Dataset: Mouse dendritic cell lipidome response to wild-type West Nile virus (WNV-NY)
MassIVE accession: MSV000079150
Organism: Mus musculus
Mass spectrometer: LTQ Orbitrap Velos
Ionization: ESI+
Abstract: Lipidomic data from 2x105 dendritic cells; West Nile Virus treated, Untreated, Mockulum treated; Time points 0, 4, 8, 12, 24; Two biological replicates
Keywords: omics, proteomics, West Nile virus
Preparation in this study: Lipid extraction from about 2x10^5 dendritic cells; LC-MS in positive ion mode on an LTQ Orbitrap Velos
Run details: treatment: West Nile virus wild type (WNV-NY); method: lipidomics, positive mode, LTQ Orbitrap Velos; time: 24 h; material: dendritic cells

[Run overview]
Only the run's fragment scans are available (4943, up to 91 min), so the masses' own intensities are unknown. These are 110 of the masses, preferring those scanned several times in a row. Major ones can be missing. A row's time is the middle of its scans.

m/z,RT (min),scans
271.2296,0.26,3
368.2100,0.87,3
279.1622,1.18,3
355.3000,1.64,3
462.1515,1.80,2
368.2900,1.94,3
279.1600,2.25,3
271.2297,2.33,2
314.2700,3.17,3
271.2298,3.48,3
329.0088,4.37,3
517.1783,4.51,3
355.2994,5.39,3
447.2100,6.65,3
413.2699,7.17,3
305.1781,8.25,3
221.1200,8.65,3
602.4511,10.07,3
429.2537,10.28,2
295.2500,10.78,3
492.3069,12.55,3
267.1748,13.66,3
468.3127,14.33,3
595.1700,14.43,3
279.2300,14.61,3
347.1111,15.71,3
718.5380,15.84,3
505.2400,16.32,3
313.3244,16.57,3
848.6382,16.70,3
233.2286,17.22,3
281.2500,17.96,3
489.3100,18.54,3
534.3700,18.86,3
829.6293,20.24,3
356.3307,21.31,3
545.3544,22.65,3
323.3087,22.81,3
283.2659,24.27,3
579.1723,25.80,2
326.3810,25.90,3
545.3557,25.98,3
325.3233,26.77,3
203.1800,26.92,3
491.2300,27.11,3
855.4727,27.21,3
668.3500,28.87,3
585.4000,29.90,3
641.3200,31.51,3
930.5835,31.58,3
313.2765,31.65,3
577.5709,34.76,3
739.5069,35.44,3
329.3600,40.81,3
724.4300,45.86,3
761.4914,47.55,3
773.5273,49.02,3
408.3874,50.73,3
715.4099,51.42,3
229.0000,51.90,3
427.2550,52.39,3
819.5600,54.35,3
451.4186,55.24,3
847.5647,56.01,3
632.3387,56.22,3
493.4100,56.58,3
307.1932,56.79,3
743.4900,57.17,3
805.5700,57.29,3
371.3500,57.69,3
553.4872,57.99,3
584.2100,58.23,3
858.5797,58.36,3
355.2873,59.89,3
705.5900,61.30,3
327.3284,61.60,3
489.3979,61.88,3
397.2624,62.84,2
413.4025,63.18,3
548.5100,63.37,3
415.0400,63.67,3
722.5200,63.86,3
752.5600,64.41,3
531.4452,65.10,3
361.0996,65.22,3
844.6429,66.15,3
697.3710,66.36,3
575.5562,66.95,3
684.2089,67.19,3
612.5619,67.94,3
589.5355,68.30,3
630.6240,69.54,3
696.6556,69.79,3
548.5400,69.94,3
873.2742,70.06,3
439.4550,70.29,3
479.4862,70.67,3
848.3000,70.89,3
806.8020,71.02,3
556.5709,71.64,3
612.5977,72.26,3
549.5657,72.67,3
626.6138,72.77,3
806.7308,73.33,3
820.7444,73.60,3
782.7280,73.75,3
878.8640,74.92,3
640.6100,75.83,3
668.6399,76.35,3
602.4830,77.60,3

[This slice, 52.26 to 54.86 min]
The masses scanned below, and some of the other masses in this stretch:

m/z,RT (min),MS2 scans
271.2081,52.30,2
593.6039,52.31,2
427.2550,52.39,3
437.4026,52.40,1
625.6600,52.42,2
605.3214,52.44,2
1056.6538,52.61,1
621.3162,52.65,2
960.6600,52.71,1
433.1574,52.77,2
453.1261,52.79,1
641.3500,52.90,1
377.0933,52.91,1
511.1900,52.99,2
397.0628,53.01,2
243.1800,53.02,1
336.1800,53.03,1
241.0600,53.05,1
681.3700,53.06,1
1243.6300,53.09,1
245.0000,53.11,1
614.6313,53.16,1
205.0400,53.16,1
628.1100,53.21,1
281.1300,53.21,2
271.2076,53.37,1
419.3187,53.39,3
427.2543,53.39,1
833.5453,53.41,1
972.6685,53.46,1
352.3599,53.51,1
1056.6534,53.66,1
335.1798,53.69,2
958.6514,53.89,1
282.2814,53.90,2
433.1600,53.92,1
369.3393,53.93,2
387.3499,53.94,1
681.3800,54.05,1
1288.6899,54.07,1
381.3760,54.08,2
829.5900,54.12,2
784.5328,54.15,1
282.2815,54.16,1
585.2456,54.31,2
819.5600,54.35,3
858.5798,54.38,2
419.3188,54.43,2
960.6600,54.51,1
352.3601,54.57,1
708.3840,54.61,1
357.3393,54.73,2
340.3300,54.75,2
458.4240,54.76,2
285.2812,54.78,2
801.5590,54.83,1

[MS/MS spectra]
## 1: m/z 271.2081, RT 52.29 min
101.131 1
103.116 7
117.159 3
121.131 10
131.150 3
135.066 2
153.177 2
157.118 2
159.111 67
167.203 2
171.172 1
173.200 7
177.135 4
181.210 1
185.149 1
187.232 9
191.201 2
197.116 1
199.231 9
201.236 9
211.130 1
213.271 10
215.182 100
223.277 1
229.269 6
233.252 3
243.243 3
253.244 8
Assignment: Tentative composition C19H27O+. The call may need more than this one scan.
Annotated peaks: 215.182 C16H23+

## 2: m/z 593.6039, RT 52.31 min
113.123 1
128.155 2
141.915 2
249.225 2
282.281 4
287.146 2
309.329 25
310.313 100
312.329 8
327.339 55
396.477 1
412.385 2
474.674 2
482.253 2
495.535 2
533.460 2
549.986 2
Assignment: [M+H]+ of C38H76N2O2; probably CCCCCCCCCCCCCCCCCC(=O)NCCNC(=O)CCCCCCCCCCCCCCCCC or a near isomer. Class: Fatty Acyls.
Annotated peaks: 309.329 C20H41N2+ | 310.313 C20H40NO+ | 312.329 C20H42NO+ | 327.339 C20H43N2O+

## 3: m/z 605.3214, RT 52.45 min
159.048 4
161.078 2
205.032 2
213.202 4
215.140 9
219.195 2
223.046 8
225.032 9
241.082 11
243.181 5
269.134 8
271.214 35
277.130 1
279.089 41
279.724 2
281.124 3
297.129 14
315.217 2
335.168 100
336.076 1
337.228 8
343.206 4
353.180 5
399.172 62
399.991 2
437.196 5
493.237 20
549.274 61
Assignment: Composition C33H51O6P2+; not identified further. This scan alone may not settle the call.

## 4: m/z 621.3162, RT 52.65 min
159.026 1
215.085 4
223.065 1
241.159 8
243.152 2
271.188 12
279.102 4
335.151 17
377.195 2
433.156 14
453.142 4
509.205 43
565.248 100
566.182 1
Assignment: Composition C33H51O7P2+; not identified further. This scan alone may not settle the call.

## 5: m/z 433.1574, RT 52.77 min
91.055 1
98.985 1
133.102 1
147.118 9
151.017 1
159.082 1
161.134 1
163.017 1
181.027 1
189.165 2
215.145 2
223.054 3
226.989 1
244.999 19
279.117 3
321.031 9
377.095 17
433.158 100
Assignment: Ranked ion formulas (unconfirmed): C19H31O7P2+ 0.40; C24H27NaO4P+ 0.15. Precursor loses C4H8 to 377.095. By mass alone: 161.134 C12H17+, 147.118 C11H15+.

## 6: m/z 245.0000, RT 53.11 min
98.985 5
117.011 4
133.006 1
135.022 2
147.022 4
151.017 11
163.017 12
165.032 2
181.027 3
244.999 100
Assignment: Likely calcium adduct ion: CaC4H12NO6Cl+.

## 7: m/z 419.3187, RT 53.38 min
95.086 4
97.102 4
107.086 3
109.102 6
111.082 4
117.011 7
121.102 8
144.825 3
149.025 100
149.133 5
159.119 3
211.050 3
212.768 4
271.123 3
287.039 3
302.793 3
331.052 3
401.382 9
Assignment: Ion C26H43O4+, likely [M+H]+ of C26H42O4; structure open. Class: Benzene and substituted derivatives.
Annotated peaks: 95.086 C7H11+ | 97.102 C7H13+ | 109.102 C8H13+ | 121.102 C9H13+ | 149.025 C8H5O3+ | 149.133 C11H17+

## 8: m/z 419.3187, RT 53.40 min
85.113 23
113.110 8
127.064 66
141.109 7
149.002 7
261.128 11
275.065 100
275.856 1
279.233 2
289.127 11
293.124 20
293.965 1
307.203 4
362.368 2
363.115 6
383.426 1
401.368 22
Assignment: Composition C26H43O4+; not identified further. This scan alone may not settle the call. Some main peaks are unassigned, so the spectrum may be mixed.

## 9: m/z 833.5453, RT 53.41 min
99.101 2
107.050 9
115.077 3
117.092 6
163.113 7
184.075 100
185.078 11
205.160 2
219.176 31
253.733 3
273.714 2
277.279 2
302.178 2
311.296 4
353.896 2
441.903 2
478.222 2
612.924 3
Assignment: By mass alone: 117.092 C6H13O2+, 107.050 C7H7O+.

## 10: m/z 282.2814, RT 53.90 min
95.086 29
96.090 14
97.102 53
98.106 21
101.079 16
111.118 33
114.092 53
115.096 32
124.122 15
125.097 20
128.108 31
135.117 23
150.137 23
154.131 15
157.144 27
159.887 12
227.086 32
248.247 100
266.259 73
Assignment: Tentative composition C18H36NO+.

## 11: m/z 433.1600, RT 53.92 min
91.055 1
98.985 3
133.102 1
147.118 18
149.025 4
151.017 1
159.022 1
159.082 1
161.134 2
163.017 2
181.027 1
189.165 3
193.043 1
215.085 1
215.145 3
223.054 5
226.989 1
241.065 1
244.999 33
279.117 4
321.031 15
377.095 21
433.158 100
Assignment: By mass alone: 161.134 C12H17+, 147.118 C11H15+.

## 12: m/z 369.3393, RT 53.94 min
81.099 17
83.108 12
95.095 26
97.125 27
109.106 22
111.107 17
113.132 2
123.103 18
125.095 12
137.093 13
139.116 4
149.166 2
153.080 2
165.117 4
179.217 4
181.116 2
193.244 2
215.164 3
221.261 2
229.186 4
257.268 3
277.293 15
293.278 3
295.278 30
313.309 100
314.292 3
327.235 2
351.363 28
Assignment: Composition C23H45O3+; not identified further. This scan alone may not settle the call. Some main peaks are unassigned, so the spectrum may be mixed.

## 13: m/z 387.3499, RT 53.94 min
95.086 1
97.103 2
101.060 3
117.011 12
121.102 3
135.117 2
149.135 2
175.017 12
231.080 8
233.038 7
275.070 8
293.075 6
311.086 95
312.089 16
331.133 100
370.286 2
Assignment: Tentative composition C23H47O4+. Another ion of the same compound would help confirm this.

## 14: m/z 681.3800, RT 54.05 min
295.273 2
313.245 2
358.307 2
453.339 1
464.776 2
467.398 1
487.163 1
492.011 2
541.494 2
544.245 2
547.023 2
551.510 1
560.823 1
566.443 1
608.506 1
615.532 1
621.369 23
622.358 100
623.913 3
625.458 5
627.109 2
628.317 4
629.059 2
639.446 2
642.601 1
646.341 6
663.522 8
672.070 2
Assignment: Ranked ion formulas (unconfirmed): C38H53N2O9+ 0.14.

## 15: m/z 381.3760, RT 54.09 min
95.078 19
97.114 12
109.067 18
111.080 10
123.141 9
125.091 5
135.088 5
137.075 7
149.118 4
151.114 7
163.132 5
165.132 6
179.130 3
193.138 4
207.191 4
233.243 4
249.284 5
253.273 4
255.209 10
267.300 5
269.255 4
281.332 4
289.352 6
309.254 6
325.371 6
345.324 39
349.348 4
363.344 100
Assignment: Composition C25H49O2+; not identified further. This scan alone may not settle the call. Some main peaks are unassigned, so the spectrum may be mixed.

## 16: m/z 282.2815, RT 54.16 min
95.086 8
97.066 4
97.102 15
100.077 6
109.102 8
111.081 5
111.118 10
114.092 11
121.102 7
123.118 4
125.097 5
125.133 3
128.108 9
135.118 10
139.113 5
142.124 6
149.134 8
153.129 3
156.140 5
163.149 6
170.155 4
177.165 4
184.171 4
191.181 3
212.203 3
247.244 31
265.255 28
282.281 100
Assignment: A weak lead: FA 18:1 amide, C18H35NO, [M+H]+.
Annotated peaks: 95.086 C7H11+ | 97.066 C6H9O+ | 97.102 C7H13+ | 100.077 C5H10NO+ | 109.102 C8H13+ | 111.081 C7H11O+ | 111.118 C8H15+ | 114.092 C6H12NO+ | 121.102 C9H13+ | 123.118 C9H15+ | 125.097 C8H13O+ | 125.133 C9H17+ | 128.108 C7H14NO+ | 135.118 C10H15+ | 139.113 C9H15O+ | 142.124 C8H16NO+ | 149.134 C11H17+ | 153.129 C10H17O+ | 156.140 C9H18NO+ | 170.155 C10H20NO+ | 184.171 C11H22NO+ | 212.203 C13H26NO+ | 247.244 C18H31+ | 265.255 C18H33O+ | 282.281 C18H36NO+ precursor

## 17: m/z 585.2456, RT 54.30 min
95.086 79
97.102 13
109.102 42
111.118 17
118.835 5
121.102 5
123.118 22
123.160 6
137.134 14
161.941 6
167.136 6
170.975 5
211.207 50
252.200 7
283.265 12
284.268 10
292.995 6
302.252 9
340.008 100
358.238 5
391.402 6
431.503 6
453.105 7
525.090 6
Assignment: By mass alone: 137.134 C10H17+, 123.118 C9H15+, 121.102 C9H13+, 111.118 C8H15+, 109.102 C8H13+, 97.102 C7H13+, 95.086 C7H11+.

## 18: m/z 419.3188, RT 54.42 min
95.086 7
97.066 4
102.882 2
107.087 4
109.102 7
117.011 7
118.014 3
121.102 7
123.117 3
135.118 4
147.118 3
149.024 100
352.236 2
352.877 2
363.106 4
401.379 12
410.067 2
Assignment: Ion C26H43O4+, likely [M+H]+ of C26H42O4; structure open.
Annotated peaks: 95.086 C7H11+ | 97.066 C6H9O+ | 109.102 C8H13+ | 121.102 C9H13+ | 135.118 C10H15+ | 149.024 C8H5O3+

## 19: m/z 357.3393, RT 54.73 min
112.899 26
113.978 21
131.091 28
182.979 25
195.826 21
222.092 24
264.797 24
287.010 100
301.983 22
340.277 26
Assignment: Tentative composition C22H45O3+. Another ion of the same compound would help confirm this.

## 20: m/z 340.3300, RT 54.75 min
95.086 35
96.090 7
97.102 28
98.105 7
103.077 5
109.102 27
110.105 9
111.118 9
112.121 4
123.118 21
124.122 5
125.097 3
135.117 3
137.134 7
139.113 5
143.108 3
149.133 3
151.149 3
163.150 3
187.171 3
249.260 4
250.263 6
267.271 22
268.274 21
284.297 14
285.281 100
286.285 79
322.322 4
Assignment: By mass alone: 137.134 C10H17+, 123.118 C9H15+, 111.118 C8H15+, 109.102 C8H13+, 97.102 C7H13+, 95.086 C7H11+.

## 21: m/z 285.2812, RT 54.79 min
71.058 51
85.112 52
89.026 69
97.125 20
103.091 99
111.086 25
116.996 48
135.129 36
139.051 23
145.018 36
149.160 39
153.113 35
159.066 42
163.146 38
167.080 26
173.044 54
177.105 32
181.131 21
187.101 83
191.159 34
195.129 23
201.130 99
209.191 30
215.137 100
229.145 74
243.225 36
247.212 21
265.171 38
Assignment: Tentative composition C18H37O2+. Some main peaks are unassigned, so the spectrum may be mixed.

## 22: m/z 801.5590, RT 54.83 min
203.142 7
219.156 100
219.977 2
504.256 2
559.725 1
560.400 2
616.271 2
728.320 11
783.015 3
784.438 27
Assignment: Tentative composition C48H73N4O6+. Another ion of the same compound would help confirm this.

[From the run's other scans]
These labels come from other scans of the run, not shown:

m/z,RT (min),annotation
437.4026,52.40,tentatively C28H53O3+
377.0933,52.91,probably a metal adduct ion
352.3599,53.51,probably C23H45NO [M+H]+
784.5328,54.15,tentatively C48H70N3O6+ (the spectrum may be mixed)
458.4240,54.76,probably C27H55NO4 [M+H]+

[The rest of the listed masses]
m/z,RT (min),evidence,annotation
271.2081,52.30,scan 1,tentatively C19H27O+
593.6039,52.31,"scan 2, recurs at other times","likely CCCCCCCCCCCCCCCCCC(=O)NCCNC(=O)CCCCCCCCCCCCCCCCC or an isomer, C38H76N2O2 [M+H]+, usually a lab contaminant (perhaps background, or a peak's tail)"
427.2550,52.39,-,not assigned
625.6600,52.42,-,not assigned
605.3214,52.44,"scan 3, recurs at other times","probably C33H51O6P2+ (perhaps background, or a peak's tail)"
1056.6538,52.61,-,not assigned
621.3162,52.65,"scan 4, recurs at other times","probably C33H51O7P2+ (perhaps background, or a peak's tail)"
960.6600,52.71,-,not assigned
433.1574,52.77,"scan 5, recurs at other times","not assigned (perhaps background, or a peak's tail)"
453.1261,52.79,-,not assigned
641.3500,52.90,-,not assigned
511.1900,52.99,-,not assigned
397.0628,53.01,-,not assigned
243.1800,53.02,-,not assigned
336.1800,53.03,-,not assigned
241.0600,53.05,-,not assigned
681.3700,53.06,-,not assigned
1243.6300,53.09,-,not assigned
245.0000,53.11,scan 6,probably a calcium adduct ion
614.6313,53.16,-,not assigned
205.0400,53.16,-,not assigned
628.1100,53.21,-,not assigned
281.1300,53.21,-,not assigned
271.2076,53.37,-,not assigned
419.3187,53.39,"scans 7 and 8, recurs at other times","probably C26H42O4 [M+H]+ (perhaps background, or a peak's tail)"
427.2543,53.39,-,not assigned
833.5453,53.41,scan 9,not assigned
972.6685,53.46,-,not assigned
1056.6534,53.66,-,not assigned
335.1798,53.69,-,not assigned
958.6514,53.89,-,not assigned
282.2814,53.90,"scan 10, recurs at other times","tentatively C18H36NO+ (perhaps background, or a peak's tail)"
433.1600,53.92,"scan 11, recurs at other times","not assigned (perhaps background, or a peak's tail)"
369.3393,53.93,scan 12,probably C23H45O3+ (the spectrum may be mixed)
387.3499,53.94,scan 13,tentatively C23H47O4+
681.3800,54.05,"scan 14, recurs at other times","not assigned (perhaps background, or a peak's tail)"
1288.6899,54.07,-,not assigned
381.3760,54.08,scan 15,probably C25H49O2+ (the spectrum may be mixed)
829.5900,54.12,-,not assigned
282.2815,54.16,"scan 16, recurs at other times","tentatively FA 18:1 amide, C18H35NO [M+H]+, usually a lab contaminant (perhaps background, or a peak's tail)"
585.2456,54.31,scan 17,not assigned
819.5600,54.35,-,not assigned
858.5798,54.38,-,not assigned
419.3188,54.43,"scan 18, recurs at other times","probably C26H42O4 [M+H]+ (perhaps background, or a peak's tail)"
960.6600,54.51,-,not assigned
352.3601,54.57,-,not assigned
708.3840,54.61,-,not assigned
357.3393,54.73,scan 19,tentatively C22H45O3+
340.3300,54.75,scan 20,not assigned
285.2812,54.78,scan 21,tentatively C18H37O2+ (the spectrum may be mixed)
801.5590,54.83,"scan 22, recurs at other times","tentatively C48H73N4O6+ (perhaps background, or a peak's tail)"